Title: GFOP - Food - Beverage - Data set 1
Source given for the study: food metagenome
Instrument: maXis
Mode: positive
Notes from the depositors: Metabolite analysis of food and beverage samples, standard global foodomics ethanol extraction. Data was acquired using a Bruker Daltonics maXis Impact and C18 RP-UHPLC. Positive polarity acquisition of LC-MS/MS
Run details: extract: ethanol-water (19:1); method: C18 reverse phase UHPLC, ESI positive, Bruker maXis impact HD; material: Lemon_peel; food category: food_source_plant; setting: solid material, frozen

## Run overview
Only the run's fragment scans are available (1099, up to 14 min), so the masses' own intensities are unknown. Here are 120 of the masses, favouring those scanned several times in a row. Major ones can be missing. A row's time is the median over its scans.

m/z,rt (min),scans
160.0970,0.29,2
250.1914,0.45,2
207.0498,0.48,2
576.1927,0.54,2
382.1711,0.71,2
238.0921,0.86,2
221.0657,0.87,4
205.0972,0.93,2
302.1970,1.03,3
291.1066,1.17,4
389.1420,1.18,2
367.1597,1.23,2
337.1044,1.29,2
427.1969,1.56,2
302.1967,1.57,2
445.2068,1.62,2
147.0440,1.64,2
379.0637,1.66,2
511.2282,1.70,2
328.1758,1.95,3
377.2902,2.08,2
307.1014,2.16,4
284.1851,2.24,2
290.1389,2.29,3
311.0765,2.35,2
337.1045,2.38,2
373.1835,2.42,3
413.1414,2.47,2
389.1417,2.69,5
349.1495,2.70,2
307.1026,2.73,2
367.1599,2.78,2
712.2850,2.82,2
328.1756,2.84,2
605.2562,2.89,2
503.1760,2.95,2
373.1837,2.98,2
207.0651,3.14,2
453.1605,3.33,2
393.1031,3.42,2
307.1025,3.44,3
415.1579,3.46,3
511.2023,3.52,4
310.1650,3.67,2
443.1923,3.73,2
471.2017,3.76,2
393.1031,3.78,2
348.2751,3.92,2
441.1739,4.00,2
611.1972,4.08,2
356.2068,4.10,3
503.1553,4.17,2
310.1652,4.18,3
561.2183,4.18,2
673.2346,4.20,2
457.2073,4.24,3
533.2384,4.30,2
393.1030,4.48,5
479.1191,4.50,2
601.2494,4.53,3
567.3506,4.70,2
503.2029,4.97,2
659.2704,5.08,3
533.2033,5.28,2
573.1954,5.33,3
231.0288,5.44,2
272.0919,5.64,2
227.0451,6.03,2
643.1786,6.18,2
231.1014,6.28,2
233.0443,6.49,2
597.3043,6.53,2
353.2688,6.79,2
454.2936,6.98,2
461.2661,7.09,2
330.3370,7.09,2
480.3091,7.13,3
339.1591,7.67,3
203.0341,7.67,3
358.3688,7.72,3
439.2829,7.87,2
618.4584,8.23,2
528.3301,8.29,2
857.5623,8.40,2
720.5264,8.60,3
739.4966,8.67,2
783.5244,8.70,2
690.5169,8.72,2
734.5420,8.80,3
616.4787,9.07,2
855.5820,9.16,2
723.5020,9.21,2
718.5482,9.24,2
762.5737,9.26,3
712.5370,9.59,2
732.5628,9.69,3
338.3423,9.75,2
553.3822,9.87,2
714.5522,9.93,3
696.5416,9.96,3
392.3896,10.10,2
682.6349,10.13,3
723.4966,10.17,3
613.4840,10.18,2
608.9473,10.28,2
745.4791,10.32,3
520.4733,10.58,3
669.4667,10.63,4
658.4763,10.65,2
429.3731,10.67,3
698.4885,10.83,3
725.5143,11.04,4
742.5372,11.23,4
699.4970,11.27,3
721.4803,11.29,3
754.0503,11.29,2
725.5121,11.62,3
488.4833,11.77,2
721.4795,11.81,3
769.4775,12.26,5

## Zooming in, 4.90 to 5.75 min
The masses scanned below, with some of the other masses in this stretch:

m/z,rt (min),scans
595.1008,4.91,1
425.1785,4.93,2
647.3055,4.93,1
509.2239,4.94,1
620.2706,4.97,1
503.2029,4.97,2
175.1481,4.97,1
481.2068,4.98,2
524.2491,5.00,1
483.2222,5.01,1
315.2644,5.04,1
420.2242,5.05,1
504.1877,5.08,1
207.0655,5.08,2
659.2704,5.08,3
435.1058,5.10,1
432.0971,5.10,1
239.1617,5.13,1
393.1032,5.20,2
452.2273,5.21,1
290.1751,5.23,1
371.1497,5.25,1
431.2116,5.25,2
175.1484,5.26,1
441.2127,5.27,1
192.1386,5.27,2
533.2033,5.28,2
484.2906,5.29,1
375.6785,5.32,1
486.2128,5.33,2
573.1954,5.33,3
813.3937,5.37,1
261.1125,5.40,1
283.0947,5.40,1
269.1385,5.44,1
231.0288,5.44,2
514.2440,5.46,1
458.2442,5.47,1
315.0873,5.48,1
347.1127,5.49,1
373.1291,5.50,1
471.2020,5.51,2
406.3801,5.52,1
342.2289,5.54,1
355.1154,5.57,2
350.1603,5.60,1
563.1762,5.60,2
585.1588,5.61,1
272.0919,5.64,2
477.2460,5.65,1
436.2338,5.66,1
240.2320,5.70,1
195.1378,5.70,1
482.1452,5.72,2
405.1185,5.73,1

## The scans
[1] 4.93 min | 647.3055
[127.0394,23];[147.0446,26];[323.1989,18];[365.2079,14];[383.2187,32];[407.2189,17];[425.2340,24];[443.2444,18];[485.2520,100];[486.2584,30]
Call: Mass differences fit C6H10O5 to 485.2520, C12H20O10 to 323.1989. Small ions: 127.0394 C6H7O3+.

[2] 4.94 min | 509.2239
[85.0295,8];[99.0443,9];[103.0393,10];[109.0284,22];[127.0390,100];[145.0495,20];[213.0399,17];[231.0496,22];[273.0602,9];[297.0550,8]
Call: C22H37O13+; most likely C22H36O13 as [M+H]+. No structure assigned. (p = 0.84).
Assigned peaks:
  273.0602: C11H13O8+
  231.0496: C9H11O7+
  213.0399: C9H9O6+
  145.0495: C6H9O4+
  127.0390: C6H7O3+
  109.0284: C6H5O2+
  103.0393: C4H7O3+
  99.0443: C5H7O2+
  85.0295: C4H5O2+

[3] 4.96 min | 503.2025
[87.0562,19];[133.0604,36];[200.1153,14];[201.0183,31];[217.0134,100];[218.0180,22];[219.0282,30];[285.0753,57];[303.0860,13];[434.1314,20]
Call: Candidate ion formulas, none certain: C25H31N2O9+, score 0.71. The first would be C25H30N2O9 as [M+H]+. Under C25H31N2O9+: peaks explained: 303.0860 C16H15O6+, 285.0753 C16H13O5+, 219.0282 C11H7O5+, 133.0604 C4H9N2O3+, 87.0562 C3H7N2O+.

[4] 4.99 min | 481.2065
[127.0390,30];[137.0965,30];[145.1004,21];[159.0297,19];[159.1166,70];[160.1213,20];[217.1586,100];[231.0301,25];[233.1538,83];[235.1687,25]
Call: Ion formula C24H33O10+; adduct and structure open. (p = 0.98).
Assigned peaks:
  235.1687: C15H23O2+
  233.1538: C15H21O2+
  217.1586: C15H21O+
  159.1166: C12H15+
  159.0297: C6H7O5+
  145.1004: C11H13+
  137.0965: C9H13O+
  127.0390: C6H7O3+

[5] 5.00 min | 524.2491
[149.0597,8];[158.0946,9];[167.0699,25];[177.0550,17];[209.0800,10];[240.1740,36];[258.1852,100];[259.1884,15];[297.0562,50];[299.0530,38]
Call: Ion formula C26H38NO10+; adduct and structure open. This ion alone may not settle the call. (p = 0.97).
Assigned peaks:
  258.1852: C17H24NO+
  240.1740: C17H22N+
  177.0550: C10H9O3+
  167.0699: C9H11O3+
  149.0597: C9H9O2+

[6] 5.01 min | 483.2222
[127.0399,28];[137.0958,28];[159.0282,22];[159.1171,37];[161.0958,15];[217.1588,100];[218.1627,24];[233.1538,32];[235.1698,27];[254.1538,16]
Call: C24H35O10+; most likely C24H34O10 as [M+H]+. No structure assigned. (p = 0.93). Likely class: Prenol lipids.
Assigned peaks:
  235.1698: C15H23O2+
  233.1538: C15H21O2+
  217.1588: C15H21O+
  161.0958: C11H13O+
  159.1171: C12H15+
  159.0282: C6H7O5+
  137.0958: C9H13O+
  127.0399: C6H7O3+

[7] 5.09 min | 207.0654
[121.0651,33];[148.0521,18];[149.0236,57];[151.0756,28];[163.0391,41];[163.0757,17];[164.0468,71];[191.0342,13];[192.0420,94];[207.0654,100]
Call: [M+H]+ of Citropten (C11H10O4); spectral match. c1(OC)cc(OC)c2ccc(=O)oc2c1.
Assigned peaks:
  207.0654: C11H11O4+ (precursor)
  192.0420: C10H8O4+•
  191.0342: C10H7O4+ loss of CH4
  164.0468: C9H8O3+•
  163.0757: C10H11O2+ loss of CO2
  163.0391: C9H7O3+ loss of C2H4O
  151.0756: C9H11O2+ loss of C2O2
  149.0236: C8H5O3+ loss of C3H6O
  148.0521: C9H8O2+•
  121.0651: C8H9O+ loss of C3H2O3

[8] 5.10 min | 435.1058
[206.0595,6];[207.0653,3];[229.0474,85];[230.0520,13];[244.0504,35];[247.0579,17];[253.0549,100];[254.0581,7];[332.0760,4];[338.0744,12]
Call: Elutes with scan 7, and the two masses fit one molecule, C11H10O4, as [M+H]+ there and [2M+Na]+ here. The ion is then C22H20NaO8+.
Assigned peaks:
  247.0579: C11H12NaO5+
  244.0504: C15H9NaO2+•
  229.0474: C11H10NaO4+

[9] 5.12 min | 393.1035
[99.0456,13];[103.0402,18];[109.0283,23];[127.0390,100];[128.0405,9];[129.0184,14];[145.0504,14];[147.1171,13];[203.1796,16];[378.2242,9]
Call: Small ions: 147.1171 C11H15+, 129.0184 C5H5O4+, 127.0390 C6H7O3+, 109.0283 C6H5O2+.

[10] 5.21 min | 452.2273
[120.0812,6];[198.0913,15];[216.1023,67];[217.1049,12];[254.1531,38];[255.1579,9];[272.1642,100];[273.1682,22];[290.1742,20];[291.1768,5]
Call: C23H34NO8+; most likely C23H33NO8 as [M+H]+. No structure assigned. (p = 0.94).
Assigned peaks:
  290.1742: C17H24NO3+
  272.1642: C17H22NO2+
  216.1023: C13H14NO2+
  198.0913: C13H12NO+
  120.0812: C8H10N+

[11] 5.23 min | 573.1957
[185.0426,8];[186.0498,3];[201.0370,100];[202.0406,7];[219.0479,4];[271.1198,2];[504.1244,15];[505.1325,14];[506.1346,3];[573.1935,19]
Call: C27H34NaO12+; most likely C27H34O12 as [M+Na]+. No structure assigned. (p = 0.82).
Assigned peaks:
  573.1935: C27H34NaO12+ (precursor)
  505.1325: C22H26NaO12+ loss of C5H8
  504.1244: C22H25NaO12+•
  201.0370: C6H10NaO6+
  185.0426: C6H10NaO5+

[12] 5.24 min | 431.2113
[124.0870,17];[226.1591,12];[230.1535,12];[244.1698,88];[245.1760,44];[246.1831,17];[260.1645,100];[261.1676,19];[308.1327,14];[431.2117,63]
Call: C22H31N4O3S+; most likely C22H30N4O3S as [M+H]+. No structure assigned. (p = 0.93).
Assigned peaks:
  431.2117: C22H31N4O3S+ (precursor)
  308.1327: C16H22NO3S+
  260.1645: C16H22NO2+
  245.1760: C14H21N4+
  244.1698: C16H22NO+
  230.1535: C15H20NO+
  226.1591: C16H20N+
  124.0870: C6H10N3+

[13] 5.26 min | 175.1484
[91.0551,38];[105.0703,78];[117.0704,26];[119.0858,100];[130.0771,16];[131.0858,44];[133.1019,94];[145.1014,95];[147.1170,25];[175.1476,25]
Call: Ion formula C13H19+; adduct and structure open. (p = 0.99).
Assigned peaks:
  175.1476: C13H19+ (precursor)
  147.1170: C11H15+ loss of C2H4
  145.1014: C11H13+ loss of C2H6
  133.1019: C10H13+ loss of C3H6
  131.0858: C10H11+ loss of C3H8
  119.0858: C9H11+ loss of C4H8
  117.0704: C9H9+ loss of C4H10
  105.0703: C8H9+ loss of C5H10
  91.0551: C7H7+ loss of C6H12

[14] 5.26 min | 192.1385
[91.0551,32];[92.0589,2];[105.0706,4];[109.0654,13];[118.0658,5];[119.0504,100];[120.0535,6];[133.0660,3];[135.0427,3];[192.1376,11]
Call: Ion formula C12H18NO+; adduct and structure open. This scan alone may not settle the call.

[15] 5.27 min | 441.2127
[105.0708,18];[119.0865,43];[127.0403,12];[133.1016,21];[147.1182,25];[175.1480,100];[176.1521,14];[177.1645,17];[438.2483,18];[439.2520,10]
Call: Small ions: 133.1016 C10H13+.

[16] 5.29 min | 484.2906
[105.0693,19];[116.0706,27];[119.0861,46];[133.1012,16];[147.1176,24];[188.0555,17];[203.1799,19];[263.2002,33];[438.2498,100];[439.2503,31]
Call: Best ion formula, uncertain: C25H42NO8+. (p = 0.53).
Assigned peaks:
  438.2498: C23H36NO7+ loss of C2H6O
  263.2002: C17H27O2+
  203.1799: C15H23+
  188.0555: C7H10NO5+
  147.1176: C11H15+
  133.1012: C10H13+
  119.0861: C9H11+
  116.0706: C5H10NO2+
  105.0693: C8H9+

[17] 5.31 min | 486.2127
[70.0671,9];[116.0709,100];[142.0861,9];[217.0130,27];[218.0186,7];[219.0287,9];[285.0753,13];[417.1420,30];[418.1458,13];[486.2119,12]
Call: Small ions: 142.0861 C7H12NO2+, 116.0709 C5H10NO2+.

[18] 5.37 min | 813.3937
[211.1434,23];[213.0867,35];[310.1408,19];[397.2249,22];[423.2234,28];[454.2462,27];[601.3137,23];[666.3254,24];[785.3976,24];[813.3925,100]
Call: Mass differences fit CO to 785.3976.

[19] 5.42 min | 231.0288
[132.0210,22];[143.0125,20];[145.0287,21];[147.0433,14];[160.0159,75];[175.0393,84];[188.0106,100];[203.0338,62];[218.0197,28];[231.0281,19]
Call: Ion formula C12H7O5+; adduct and structure open. (p = 0.95).
Assigned peaks:
  231.0281: C12H7O5+ (precursor)
  203.0338: C11H7O4+ loss of CO
  175.0393: C10H7O3+ loss of C2O2
  147.0433: C9H7O2+ loss of C3O3
  145.0287: C9H5O2+ loss of C3H2O3

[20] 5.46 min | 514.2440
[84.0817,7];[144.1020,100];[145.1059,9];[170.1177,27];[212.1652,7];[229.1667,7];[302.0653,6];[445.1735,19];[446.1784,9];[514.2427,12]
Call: Small ions: 170.1177 C9H16NO2+, 144.1020 C7H14NO2+.

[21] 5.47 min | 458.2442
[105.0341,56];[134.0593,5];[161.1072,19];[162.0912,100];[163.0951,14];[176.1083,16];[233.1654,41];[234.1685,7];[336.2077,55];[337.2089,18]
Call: [M+H]+ of C28H31N3O3; best candidate, uncertain: N-[4-[3-benzamidopropyl(benzoyl)amino]butyl]benzamide, O=C(NCCCCN(CCCNC(=O)c1ccccc1)C(=O)c1ccccc1)c1ccccc1. (p = 0.54).
Ranked candidates for C28H31N3O3 [M+H]+:
  N-[4-[3-benzamidopropyl(benzoyl)amino]butyl]benzamide, O=C(NCCCCN(CCCNC(=O)c1ccccc1)C(=O)c1ccccc1)c1ccccc1 0.54
  none of these 0.46
Assigned peaks:
  336.2077: C21H26N3O+
  233.1654: C14H21N2O+
  162.0912: C10H12NO+
  161.1072: C10H13N2+
  134.0593: C8H8NO+
  105.0341: C7H5O+

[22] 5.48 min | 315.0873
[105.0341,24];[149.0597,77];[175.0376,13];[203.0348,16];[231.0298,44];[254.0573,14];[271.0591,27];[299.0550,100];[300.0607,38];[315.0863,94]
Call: C17H15O6+; most likely C17H14O6 as [M+H]+. No structure assigned. (p = 0.96).
Assigned peaks:
  315.0863: C17H15O6+ (precursor)
  299.0550: C16H11O6+ loss of CH4
  254.0573: C15H10O4+•
  231.0298: C12H7O5+ loss of C5H8O
  203.0348: C11H7O4+
  149.0597: C9H9O2+
  105.0341: C7H5O+

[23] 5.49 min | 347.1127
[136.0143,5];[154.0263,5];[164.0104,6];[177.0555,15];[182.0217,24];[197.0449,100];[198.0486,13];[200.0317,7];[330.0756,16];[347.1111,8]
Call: C18H19O7+; most likely C18H18O7 as [M+H]+. No structure assigned. (p = 0.98).
Ranked candidates for C18H18O7 [M+H]+:
  COc1cc(C2CC(=O)c3c(cc(OC)c(OC)c3O)O2)ccc1O (in silico) 0.13
  3',5-Dihydroxy-4',6,7-trimethoxyflavanone, COc1ccc(C2CC(=O)c3c(cc(OC)c(OC)c3O)O2)cc1O 0.07
  Agestricin D, COc1cc(C2CC(=O)c3c(cc(OC)c(O)c3OC)O2)ccc1O 0.05
  none of these 0.75
Assigned peaks:
  347.1111: C18H19O7+ (precursor)
  197.0449: C9H9O5+
  182.0217: C8H6O5+•
  177.0555: C10H9O3+

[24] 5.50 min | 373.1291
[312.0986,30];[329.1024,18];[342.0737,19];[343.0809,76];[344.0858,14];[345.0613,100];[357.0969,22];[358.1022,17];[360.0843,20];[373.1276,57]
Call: C20H21O7+; most likely C20H20O7 as [M+H]+. No structure assigned.

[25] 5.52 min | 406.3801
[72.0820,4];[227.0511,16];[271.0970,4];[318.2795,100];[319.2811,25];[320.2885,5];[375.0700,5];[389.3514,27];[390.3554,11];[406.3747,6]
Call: C25H48N3O+; most likely C25H47N3O as [M+H]+. No structure assigned. (p = 0.99).
Assigned peaks:
  389.3514: C25H45N2O+ loss of NH3
  318.2795: C21H36NO+ loss of C4H12N2

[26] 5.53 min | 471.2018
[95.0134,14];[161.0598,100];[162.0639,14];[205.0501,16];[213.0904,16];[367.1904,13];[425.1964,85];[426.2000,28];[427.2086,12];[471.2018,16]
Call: Tentative: Limonin (C26H30O8, [M+H]+), CC1(C)OC2CC(=O)OCC23C1CC(=O)C1(C)C3CCC2(C)C(c3ccoc3)OC(=O)C3OC321, or a close isomer.
Assigned peaks:
  471.2018: C26H31O8+ (precursor)
  425.1964: C25H29O6+ loss of CH2O2
  367.1904: C23H27O4+
  213.0904: C14H13O2+
  205.0501: C11H9O4+
  161.0598: C10H9O2+
  95.0134: C5H3O2+

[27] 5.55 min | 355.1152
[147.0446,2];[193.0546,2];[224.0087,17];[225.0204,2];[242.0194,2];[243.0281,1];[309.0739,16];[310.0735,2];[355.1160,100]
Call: [M+Na]+ of C18H20O6; best candidate, uncertain: CCOC(C)(C)C(O)COc1c2occc2cc2ccc(=O)oc12. (p = 0.63). Likely class: Coumarins and derivatives.
Ranked candidates for C18H20O6 [M+Na]+:
  CCOC(C)(C)C(O)COc1c2occc2cc2ccc(=O)oc12 0.63
  none of these 0.37
Assigned peaks:
  355.1160: C18H20NaO6+ (precursor)
  309.0739: C16H14NaO5+ loss of C2H6O
  243.0281: C13H7O5+
  242.0194: C11H7NaO5+•
  147.0446: C9H7O2+

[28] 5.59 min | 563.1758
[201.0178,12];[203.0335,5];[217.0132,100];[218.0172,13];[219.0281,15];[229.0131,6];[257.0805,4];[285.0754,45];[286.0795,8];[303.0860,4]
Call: Ion formula C27H31O13+; adduct and structure open. (p = 0.98).
Assigned peaks:
  303.0860: C16H15O6+
  285.0754: C16H13O5+
  219.0281: C11H7O5+
  203.0335: C11H7O4+

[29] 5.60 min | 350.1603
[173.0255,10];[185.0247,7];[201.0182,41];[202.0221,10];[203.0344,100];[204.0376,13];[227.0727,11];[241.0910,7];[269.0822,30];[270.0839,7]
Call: Elutes with scan 27, and the two masses fit one molecule, C18H20O6, as [M+Na]+ there and [M+NH4]+ here. [M+NH4]+ of C18H20O6; best candidate, uncertain: CCOC(C)(C)C(O)COc1c2occc2cc2ccc(=O)oc12. (p = 0.56).
Ranked candidates for C18H20O6 [M+NH4]+:
  CCOC(C)(C)C(O)COc1c2occc2cc2ccc(=O)oc12 0.56
  none of these 0.44
Assigned peaks:
  269.0822: C16H13O4+
  203.0344: C11H7O4+

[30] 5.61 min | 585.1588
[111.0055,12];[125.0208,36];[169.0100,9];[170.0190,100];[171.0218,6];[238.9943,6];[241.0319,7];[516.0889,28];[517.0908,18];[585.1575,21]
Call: Best ion formula, uncertain: C27H30NaO13+. (p = 0.86).
Assigned peaks:
  585.1575: C27H30NaO13+ (precursor)
  516.0889: C22H21NaO13+•
  241.0319: C8H10NaO7+
  169.0100: C5H6NaO5+
  125.0208: C4H6NaO3+
  111.0055: C3H4NaO3+

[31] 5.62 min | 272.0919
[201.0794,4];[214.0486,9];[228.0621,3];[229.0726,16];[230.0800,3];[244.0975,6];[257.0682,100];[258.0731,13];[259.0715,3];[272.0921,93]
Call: C15H14NO4+; most likely C15H13NO4 as [M+H]+. No structure assigned. (p = 0.98).
Assigned peaks:
  272.0921: C15H14NO4+ (precursor)
  257.0682: C14H11NO4+•
  244.0975: C14H14NO3+ loss of CO
  229.0726: C13H11NO3+•

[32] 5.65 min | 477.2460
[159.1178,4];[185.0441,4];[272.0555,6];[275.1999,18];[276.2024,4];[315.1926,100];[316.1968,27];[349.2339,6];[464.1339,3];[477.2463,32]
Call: C24H38NaO8+; most likely C24H38O8 as [M+Na]+. No structure assigned. (p = 0.94).
Assigned peaks:
  477.2463: C24H38NaO8+ (precursor)
  349.2339: C19H34NaO4+
  315.1926: C18H28NaO3+
  275.1999: C18H27O2+
  185.0441: C8H9O5+

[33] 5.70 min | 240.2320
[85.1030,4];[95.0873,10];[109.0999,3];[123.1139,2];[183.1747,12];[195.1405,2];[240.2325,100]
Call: Ion formula C15H30NO+; adduct and structure open. May be an in-source fragment.

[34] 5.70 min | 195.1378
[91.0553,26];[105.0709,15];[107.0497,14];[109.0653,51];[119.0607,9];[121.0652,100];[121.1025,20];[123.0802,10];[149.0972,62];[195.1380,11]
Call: Ion formula C12H19O2+; adduct and structure open. (p = 1.00).
Assigned peaks:
  195.1380: C12H19O2+ (precursor)
  149.0972: C10H13O+ loss of C2H6O
  123.0802: C8H11O+ loss of C4H8O
  121.0652: C8H9O+ loss of C4H10O
  109.0653: C7H9O+ loss of C5H10O
  107.0497: C7H7O+ loss of C5H12O
  105.0709: C8H9+ loss of C4H10O2

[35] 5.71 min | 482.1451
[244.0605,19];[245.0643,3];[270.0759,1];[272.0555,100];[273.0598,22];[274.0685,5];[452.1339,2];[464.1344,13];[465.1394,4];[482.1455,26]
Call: Ion formula C25H24NO9+; adduct and structure open. (p = 0.98).
Assigned peaks:
  482.1455: C25H24NO9+ (precursor)
  464.1344: C25H22NO8+ loss of H2O
  272.0555: C14H10NO5+
  244.0605: C13H10NO4+

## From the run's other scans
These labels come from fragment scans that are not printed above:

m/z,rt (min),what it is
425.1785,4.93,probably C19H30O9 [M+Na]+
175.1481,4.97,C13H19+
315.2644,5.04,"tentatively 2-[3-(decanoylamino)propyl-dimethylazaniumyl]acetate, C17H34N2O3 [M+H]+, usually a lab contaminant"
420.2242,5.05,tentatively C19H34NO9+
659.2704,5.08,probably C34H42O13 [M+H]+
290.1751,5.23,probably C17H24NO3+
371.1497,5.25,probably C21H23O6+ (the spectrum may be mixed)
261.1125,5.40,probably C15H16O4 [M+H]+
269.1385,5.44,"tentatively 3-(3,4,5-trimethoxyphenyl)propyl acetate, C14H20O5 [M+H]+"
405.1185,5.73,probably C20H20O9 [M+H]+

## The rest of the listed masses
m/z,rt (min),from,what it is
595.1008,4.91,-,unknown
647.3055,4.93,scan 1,unknown
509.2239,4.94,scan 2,probably C22H36O13 [M+H]+
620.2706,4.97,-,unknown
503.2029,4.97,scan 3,unknown
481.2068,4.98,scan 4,C24H33O10+
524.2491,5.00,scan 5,probably C26H38NO10+
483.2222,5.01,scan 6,probably C24H34O10 [M+H]+
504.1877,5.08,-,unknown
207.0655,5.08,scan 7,"putatively Citropten, C11H10O4 [M+H]+"
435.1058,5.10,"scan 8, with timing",probably [2M+Na]+ of the molecule that gives 207.0655 (putatively Citropten)
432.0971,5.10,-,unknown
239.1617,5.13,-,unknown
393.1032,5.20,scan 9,unknown
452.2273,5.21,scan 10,probably C23H33NO8 [M+H]+
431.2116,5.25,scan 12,probably C22H30N4O3S [M+H]+
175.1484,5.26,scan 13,C13H19+
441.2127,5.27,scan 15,unknown
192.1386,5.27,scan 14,probably C12H18NO+
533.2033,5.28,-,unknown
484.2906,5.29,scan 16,tentatively C25H42NO8+
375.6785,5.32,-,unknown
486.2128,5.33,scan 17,unknown
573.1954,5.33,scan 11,probably C27H34O12 [M+Na]+
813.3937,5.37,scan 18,unknown
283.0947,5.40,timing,probably [M+Na]+ of the molecule that gives 261.1125 (C15H16O4)
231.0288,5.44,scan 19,C12H7O5+
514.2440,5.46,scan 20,unknown
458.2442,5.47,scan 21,"tentatively N-[4-[3-benzamidopropyl(benzoyl)amino]butyl]benzamide, C28H31N3O3 [M+H]+, usually a lab contaminant"
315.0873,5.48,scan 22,probably C17H14O6 [M+H]+
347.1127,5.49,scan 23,probably C18H18O7 [M+H]+
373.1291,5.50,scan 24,probably C20H20O7 [M+H]+
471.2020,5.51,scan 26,"tentatively Limonin or an isomer, C26H30O8 [M+H]+"
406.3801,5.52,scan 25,probably C25H47N3O [M+H]+
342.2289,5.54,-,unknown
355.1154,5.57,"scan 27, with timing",probably [M+Na]+ of the molecule that gives 350.1603 (tentatively CCOC(C)(C)C(O)COc1c2occc2cc2ccc(=O)oc12)
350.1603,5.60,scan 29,"tentatively CCOC(C)(C)C(O)COc1c2occc2cc2ccc(=O)oc12, C18H20O6 [M+NH4]+"
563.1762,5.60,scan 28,C27H31O13+
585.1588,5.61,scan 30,tentatively C27H30NaO13+
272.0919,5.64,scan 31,probably C15H13NO4 [M+H]+
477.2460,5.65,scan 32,probably C24H38O8 [M+Na]+
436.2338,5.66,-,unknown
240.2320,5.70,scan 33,probably C15H30NO+
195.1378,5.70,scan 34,C12H19O2+
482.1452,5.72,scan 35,C25H24NO9+

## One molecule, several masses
- At 5.08 min, 2 masses probably come from one molecule, putatively Citropten (C11H10O4): 207.0655 [M+H]+ and 435.1058 [2M+Na]+.
- At 5.40 min, 2 masses probably come from one molecule, C15H16O4: 261.1125 [M+H]+ and 283.0947 [M+Na]+.
- At 5.60 min, 2 masses probably come from one molecule, tentatively CCOC(C)(C)C(O)COc1c2occc2cc2ccc(=O)oc12 (C18H20O6): 350.1603 [M+NH4]+ and 355.1154 [M+Na]+.